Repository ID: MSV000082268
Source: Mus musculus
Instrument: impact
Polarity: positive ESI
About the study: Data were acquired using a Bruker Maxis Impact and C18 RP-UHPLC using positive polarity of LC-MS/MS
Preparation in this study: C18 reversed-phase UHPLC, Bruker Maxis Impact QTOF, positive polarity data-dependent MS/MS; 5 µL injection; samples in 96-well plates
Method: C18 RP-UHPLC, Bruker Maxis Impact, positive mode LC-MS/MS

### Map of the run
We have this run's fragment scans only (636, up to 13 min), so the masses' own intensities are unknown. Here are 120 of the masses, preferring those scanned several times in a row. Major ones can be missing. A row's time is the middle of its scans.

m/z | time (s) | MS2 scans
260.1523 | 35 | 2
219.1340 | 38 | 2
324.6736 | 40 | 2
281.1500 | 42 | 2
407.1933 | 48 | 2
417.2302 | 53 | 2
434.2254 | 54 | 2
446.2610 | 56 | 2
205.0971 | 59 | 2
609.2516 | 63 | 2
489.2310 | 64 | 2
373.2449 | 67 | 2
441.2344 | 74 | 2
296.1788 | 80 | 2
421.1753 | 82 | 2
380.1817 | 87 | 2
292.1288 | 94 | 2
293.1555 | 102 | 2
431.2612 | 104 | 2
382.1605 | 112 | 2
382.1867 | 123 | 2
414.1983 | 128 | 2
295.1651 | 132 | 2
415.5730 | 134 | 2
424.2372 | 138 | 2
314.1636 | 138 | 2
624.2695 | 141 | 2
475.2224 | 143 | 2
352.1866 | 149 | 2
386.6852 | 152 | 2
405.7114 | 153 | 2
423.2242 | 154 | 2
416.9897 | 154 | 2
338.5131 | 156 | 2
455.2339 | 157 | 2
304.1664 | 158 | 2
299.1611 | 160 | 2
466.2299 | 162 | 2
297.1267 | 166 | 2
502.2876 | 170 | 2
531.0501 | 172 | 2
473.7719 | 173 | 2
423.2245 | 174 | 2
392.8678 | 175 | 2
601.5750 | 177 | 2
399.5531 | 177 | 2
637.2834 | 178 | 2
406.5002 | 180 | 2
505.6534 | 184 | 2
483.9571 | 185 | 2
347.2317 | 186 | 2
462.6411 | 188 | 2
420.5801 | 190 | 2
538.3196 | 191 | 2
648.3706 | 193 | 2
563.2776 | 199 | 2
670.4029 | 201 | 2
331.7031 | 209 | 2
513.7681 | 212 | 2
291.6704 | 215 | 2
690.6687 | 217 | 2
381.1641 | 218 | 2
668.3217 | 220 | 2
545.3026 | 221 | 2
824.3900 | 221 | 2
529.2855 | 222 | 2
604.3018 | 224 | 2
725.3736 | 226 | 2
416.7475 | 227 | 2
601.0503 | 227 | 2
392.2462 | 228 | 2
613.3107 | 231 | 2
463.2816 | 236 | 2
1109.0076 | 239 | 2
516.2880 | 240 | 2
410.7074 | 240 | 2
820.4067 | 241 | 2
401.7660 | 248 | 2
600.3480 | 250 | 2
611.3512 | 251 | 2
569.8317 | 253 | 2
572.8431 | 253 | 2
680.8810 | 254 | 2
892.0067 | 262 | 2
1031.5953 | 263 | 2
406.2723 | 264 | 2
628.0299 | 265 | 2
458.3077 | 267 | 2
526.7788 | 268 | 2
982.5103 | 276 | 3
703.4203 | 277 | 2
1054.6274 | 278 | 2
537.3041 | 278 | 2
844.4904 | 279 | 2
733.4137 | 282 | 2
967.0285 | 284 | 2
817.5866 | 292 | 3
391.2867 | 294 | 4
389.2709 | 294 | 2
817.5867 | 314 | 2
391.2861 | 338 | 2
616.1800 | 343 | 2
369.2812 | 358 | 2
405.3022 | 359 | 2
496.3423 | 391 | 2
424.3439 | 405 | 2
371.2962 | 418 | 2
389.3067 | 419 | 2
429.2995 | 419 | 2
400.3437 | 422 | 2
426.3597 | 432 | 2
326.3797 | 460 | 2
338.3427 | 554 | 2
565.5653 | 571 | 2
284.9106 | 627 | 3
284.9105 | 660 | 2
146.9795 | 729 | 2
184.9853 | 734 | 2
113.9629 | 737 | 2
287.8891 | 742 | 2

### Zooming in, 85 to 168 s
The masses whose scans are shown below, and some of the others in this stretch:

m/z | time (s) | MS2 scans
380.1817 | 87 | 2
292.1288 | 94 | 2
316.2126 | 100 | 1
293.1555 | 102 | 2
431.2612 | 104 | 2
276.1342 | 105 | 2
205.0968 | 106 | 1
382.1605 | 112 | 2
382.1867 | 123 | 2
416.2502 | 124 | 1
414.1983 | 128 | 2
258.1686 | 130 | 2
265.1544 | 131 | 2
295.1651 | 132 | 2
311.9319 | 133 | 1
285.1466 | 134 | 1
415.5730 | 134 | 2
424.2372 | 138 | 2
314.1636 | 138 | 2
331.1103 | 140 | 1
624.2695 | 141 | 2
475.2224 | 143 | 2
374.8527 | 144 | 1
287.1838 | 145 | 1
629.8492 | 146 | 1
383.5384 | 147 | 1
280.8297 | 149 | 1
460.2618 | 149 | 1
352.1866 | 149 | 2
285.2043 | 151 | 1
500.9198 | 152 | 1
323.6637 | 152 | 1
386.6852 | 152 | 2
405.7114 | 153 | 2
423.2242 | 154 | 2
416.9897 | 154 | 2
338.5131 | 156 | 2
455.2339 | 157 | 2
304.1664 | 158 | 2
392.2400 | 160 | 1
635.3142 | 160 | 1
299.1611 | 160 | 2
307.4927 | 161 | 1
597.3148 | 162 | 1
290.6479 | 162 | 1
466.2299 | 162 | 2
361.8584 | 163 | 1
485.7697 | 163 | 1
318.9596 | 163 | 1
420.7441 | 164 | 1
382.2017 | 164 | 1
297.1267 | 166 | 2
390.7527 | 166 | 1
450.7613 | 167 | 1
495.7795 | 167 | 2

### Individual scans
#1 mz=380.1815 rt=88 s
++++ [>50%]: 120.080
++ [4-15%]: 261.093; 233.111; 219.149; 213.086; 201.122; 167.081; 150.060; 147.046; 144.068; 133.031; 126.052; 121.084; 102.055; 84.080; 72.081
Tentatively Asp-Val-Phe, CC(C)C(NC(=O)C(N)CC(=O)O)C(=O)NC(Cc1ccccc1)C(=O)O or a related isomer (C18H25N3O6, [M+H]+).
Peak assignments: 233.111 C9H17N2O5+ | 219.149 C13H19N2O+ | 213.086 C9H13N2O4+ | 201.122 C9H17N2O3+ | 167.081 C8H11N2O2+ | 144.068 C9H8N2+• | 102.055 C4H8NO2+ | 84.080 C5H10N+ | 72.081 C4H10N+

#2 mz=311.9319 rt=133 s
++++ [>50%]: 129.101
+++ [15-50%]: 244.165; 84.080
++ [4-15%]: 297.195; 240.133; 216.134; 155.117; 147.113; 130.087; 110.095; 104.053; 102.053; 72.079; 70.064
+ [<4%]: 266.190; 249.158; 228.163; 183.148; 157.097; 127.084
Fragments with one fitting formula: 84.080 C5H10N+, 70.064 C4H8N+. Commonly read as 84.080 (lysine or pipecolate immonium), though other structures fit.

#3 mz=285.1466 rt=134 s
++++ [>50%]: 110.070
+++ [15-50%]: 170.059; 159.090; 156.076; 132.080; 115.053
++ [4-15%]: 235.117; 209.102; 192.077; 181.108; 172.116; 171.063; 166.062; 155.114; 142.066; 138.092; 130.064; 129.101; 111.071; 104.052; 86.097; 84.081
Fragments with one fitting formula: 138.092 C8H12NO+, 86.097 C5H12N+, 84.081 C5H10N+.

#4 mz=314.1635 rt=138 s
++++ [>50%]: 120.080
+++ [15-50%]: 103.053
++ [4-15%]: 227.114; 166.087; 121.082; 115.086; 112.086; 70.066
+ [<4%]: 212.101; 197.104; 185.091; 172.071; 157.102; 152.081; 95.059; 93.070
Fragments with one fitting formula: 115.086 C5H11N2O+, 112.086 C5H10N3+.

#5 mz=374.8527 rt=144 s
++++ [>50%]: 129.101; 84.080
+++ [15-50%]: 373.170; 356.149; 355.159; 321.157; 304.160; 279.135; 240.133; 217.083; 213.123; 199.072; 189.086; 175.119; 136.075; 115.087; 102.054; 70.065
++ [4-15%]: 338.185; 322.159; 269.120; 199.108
Fragments with one fitting formula: 115.087 C5H11N2O+, 84.080 C5H10N+, 70.065 C4H8N+. Commonly read as 84.080 (lysine or pipecolate immonium), 70.065 (proline immonium), though other structures fit.

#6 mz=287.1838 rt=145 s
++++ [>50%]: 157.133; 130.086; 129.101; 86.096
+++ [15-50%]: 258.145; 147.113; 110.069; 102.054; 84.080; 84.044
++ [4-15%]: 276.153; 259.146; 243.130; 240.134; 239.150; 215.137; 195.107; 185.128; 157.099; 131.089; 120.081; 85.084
Fragments with one fitting formula: 86.096 C5H12N+, 84.044 C4H6NO+. Commonly read as 86.096 (leucine or isoleucine immonium), 84.044 (glutamate or glutamine fragment), though other structures fit.

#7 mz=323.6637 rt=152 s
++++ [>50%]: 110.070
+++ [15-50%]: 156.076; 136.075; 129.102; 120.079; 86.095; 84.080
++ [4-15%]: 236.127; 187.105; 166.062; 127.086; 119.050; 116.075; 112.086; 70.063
Fragments with one fitting formula: 112.086 C5H10N3+, 110.070 C5H8N3+. Commonly read as 110.070 (histidine immonium), though other structures fit.

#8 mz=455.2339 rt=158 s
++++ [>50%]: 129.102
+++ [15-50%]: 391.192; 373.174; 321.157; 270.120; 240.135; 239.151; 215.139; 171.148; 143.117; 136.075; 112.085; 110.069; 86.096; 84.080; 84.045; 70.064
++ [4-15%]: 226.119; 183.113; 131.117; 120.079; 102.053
Fragments with one fitting formula: 86.096 C5H12N+, 84.080 C5H10N+, 84.045 C4H6NO+, 70.064 C4H8N+. Commonly read as 86.096 (leucine or isoleucine immonium), 84.080 (lysine or pipecolate immonium), 84.045 (glutamate or glutamine fragment), though other structures fit.

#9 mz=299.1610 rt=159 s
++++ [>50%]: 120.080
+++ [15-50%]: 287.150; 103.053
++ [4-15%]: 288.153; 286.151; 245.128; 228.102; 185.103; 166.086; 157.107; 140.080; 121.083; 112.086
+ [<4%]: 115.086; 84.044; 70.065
Fragments with one fitting formula: 157.107 C6H13N4O+, 112.086 C5H10N3+, 103.053 C8H7+. Ranked ion formulas (unconfirmed): C14H23N2O5+, score 0.09.

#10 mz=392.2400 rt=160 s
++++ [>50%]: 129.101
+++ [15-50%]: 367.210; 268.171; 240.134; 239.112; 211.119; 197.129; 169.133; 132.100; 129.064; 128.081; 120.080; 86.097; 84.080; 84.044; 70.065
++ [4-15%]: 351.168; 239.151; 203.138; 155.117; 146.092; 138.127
Fragments with one fitting formula: 138.127 C9H16N+, 128.081 C5H10N3O+, 86.097 C5H12N+, 84.080 C5H10N+, 84.044 C4H6NO+, 70.065 C4H8N+. Commonly read as 86.097 (leucine or isoleucine immonium), 84.080 (lysine or pipecolate immonium), 84.044 (glutamate or glutamine fragment), though other structures fit. Ranked ion formulas (unconfirmed): C17H34N3O7+, score 0.10.

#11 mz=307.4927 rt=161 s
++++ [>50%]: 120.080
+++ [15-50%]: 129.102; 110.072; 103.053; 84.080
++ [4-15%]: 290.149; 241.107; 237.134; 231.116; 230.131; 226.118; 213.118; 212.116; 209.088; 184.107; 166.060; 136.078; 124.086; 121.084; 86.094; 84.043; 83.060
Fragments with one fitting formula: 103.053 C8H7+, 84.080 C5H10N+, 83.060 C4H7N2+. Commonly read as 84.080 (lysine or pipecolate immonium), though other structures fit.

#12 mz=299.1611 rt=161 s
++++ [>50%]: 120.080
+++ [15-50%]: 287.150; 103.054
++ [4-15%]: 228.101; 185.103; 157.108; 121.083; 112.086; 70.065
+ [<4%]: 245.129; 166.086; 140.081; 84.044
Fragments with one fitting formula: 157.108 C6H13N4O+, 112.086 C5H10N3+, 103.054 C8H7+, 70.065 C4H8N+. Ranked ion formulas (unconfirmed): C14H23N2O5+, score 0.12.

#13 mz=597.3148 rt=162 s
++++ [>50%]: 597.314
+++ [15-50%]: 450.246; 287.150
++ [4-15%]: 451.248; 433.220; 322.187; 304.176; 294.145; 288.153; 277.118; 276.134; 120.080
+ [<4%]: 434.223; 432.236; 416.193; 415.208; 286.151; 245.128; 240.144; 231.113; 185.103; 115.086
C29H41N8O6+; most likely C29H40N8O6 as [M+H]+. No structure assigned. A better scan would help confirm this.
Peak assignments: 597.314 C29H41N8O6+ precursor | 450.246 C20H32N7O5+ | 433.220 C20H29N6O5+ | 416.193 C20H26N5O5+ | 415.208 C20H27N6O4+ | 322.187 C15H24N5O3+ | 286.151 C11H20N5O4+ | 276.134 C14H18N3O3+ | 245.128 C14H17N2O2+ | 231.113 C13H15N2O2+ | 185.103 C7H13N4O2+ | 115.086 C5H11N2O+
Possible structures for C29H40N8O6 [M+H]+ (probability): N=C(N)NCCCC(NC(=O)C(N)Cc1ccccc1)C(=O)NC(CCC(N)=O)C(=O)NC(Cc1ccccc1)C(=O)O (in silico), p=19% | not listed, p=81%

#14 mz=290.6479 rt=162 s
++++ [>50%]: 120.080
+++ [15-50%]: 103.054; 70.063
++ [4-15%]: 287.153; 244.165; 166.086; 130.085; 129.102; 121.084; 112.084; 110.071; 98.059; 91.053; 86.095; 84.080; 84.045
Fragments with one fitting formula: 84.080 C5H10N+, 84.045 C4H6NO+.

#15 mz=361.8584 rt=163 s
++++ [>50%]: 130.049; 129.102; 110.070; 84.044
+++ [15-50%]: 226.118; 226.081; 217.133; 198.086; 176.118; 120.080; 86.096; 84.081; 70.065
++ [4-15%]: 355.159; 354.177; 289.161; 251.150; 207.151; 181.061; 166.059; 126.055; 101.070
Fragments with one fitting formula: 130.049 C5H8NO3+, 126.055 C6H8NO2+, 110.070 C5H8N3+, 101.070 C4H9N2O+, 86.096 C5H12N+, 84.081 C5H10N+, 84.044 C4H6NO+, 70.065 C4H8N+. Commonly read as 110.070 (histidine immonium), 86.096 (leucine or isoleucine immonium), 84.081 (lysine or pipecolate immonium), though other structures fit.

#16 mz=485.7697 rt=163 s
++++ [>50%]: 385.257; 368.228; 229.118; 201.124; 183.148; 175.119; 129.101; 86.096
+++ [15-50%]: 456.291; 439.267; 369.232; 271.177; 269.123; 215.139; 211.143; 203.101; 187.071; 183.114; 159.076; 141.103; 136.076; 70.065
Fragments with one fitting formula: 159.076 C6H11N2O3+, 141.103 C7H13N2O+, 86.096 C5H12N+, 70.065 C4H8N+. Commonly read as 86.096 (leucine or isoleucine immonium), 70.065 (proline immonium), though other structures fit.

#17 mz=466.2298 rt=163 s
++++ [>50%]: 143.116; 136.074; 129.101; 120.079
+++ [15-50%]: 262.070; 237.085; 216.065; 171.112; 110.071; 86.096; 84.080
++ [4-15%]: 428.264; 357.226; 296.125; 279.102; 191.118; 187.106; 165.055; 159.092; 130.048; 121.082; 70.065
C21H32N5O7+; most likely C21H31N5O7 as [M+H]+. No structure assigned. A better scan would help confirm this.
Peak assignments: 357.226 C20H29N4O2+ | 296.125 C13H18N3O5+ | 279.102 C18H15O3+ | 262.070 C13H12NO5+ | 216.065 C12H10NO3+ | 191.118 C11H15N2O+ | 187.106 C8H15N2O3+ | 171.112 C8H15N2O2+ | 165.055 C9H9O3+ | 159.092 C10H11N2+ | 136.074 C6H8N4+• | 129.101 C6H13N2O+ | 110.071 C5H8N3+ | 86.096 C5H12N+ | 84.080 C5H10N+ | 70.065 C4H8N+
Possible structures for C21H31N5O7 [M+H]+ (probability): CC(C)CC(NC(=O)CN)C(=O)NC(CC(N)=O)C(=O)NC(Cc1ccc(O)cc1)C(=O)O (in silico), p=14% | CCC(C)C(NC(=O)CN)C(=O)NC(CC(N)=O)C(=O)NC(Cc1ccc(O)cc1)C(=O)O (in silico), p=3% | not listed, p=83%

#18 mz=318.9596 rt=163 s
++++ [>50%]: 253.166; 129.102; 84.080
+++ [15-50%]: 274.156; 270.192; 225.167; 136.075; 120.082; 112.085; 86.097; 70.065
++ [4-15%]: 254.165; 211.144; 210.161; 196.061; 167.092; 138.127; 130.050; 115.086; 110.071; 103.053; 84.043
Fragments with one fitting formula: 115.086 C5H11N2O+, 110.071 C5H8N3+, 86.097 C5H12N+, 84.080 C5H10N+, 70.065 C4H8N+. Commonly read as 86.097 (leucine or isoleucine immonium), 84.080 (lysine or pipecolate immonium), 70.065 (proline immonium), though other structures fit.

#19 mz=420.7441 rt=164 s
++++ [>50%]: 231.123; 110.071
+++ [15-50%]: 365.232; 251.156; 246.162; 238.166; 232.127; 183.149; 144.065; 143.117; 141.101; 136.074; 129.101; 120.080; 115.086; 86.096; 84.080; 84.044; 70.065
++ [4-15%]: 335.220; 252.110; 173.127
Fragments with one fitting formula: 144.065 C6H10NO3+, 115.086 C5H11N2O+, 110.071 C5H8N3+, 86.096 C5H12N+, 84.080 C5H10N+, 84.044 C4H6NO+, 70.065 C4H8N+. Commonly read as 110.071 (histidine immonium), 86.096 (leucine or isoleucine immonium), 84.080 (lysine or pipecolate immonium), though other structures fit.

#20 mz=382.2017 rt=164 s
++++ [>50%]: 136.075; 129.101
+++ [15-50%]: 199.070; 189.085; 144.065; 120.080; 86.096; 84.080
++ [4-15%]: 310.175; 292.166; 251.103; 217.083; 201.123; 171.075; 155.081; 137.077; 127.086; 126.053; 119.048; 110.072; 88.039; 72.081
C18H28N3O6+; most likely C18H27N3O6 as [M+H]+. No structure assigned. A better scan would help confirm this.
Peak assignments: 310.175 C15H24N3O4+ loss of C3H4O2 | 292.166 C15H22N3O3+ loss of C3H6O3 | 251.103 C12H15N2O4+ | 201.123 C9H17N2O3+ | 199.070 C8H11N2O4+ | 155.081 C7H11N2O2+ | 144.065 C6H10NO3+ | 136.075 C8H10NO+ | 129.101 C6H13N2O+ | 127.086 C6H11N2O+ | 119.048 C8H7O+ | 110.072 C5H8N3+ | 88.039 C3H6NO2+ | 86.096 C5H12N+ | 84.080 C5H10N+ | 72.081 C4H10N+
Possible structures for C18H27N3O6 [M+H]+ (probability): Ser-Tyr-Ile, CCC(C)C(NC(=O)C(Cc1ccc(O)cc1)NC(=O)C(N)CO)C(=O)O, p=14% | Ser-Tyr-Leu, CC(C)CC(NC(=O)C(Cc1ccc(O)cc1)NC(=O)C(N)CO)C(=O)O, p=11% | not listed, p=75%

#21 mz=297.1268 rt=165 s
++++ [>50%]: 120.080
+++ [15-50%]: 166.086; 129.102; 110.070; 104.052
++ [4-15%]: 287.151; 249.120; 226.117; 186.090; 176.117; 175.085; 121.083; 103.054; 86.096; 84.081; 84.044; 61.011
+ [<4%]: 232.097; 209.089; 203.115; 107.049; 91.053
[M+H]+ of C14H20N2O3S; probably H-Met-Phe-OH, CSCCC(N)C(=O)NC(Cc1ccccc1)C(=O)O or a near isomer.
Peak assignments: 186.090 C12H12NO+ | 166.086 C9H12NO2+ | 129.102 C6H13N2O+ | 104.052 C4H10NS+ | 103.054 C8H7+ | 86.096 C5H12N+ | 84.081 C5H10N+ | 84.044 C4H6NO+ | 61.011 C2H5S+
Possible structures for C14H20N2O3S [M+H]+ (probability): H-Met-Phe-OH, CSCCC(N)C(=O)NC(Cc1ccccc1)C(=O)O, p=30% | not listed, p=70%

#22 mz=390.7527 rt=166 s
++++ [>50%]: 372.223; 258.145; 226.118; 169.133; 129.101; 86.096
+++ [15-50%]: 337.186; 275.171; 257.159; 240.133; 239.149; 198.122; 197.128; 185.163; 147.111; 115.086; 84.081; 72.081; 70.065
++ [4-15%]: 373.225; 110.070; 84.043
Fragments with one fitting formula: 115.086 C5H11N2O+, 86.096 C5H12N+, 84.081 C5H10N+, 72.081 C4H10N+, 70.065 C4H8N+. Commonly read as 86.096 (leucine or isoleucine immonium), 84.081 (lysine or pipecolate immonium), 70.065 (proline immonium), though other structures fit.

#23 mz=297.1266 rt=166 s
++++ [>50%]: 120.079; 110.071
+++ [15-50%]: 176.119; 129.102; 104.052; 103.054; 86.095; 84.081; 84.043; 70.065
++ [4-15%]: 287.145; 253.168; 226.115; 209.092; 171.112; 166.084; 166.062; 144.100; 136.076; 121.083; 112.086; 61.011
The ion is C14H21N2O3S+. A better scan would help confirm this.

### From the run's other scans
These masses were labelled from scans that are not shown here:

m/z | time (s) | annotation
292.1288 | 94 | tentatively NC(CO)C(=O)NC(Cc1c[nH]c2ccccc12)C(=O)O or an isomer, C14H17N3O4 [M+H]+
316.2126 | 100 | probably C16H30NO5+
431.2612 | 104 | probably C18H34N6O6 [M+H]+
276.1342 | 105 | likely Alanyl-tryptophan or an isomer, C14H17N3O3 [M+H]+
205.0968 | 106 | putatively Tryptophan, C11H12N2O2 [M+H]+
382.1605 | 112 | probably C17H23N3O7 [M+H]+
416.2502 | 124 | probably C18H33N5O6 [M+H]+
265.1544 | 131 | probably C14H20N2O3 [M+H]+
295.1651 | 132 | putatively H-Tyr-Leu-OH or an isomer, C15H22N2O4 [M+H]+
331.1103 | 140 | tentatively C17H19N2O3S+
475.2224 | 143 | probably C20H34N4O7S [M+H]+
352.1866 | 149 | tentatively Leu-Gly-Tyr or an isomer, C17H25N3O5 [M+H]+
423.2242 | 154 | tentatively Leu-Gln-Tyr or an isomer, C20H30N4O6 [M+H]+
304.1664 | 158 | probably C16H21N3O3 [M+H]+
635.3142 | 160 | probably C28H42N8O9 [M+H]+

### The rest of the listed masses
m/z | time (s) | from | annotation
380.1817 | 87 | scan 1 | tentatively Asp-Val-Phe or an isomer, C18H25N3O6 [M+H]+
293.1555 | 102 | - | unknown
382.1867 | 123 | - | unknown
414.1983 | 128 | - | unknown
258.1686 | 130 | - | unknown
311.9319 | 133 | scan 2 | unknown
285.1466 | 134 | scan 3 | unknown
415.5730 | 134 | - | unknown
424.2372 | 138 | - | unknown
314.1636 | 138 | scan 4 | unknown
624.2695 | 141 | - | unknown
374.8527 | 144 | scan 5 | unknown
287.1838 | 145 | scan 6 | unknown
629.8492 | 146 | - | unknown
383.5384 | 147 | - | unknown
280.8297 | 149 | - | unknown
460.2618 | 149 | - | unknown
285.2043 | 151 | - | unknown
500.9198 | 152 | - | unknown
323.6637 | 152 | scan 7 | unknown
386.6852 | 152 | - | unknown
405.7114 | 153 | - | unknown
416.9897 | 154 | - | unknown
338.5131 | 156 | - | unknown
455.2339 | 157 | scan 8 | unknown
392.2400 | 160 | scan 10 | unknown
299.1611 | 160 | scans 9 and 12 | unknown
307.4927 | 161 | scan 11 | unknown
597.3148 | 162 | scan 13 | probably C29H40N8O6 [M+H]+
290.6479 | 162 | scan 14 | unknown
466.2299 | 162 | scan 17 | probably C21H31N5O7 [M+H]+
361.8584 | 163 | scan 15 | unknown
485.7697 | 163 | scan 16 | unknown
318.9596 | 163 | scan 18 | unknown
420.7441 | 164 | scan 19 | unknown
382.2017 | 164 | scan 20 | probably C18H27N3O6 [M+H]+
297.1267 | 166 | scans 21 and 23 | likely H-Met-Phe-OH or an isomer, C14H20N2O3S [M+H]+
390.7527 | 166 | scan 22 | unknown
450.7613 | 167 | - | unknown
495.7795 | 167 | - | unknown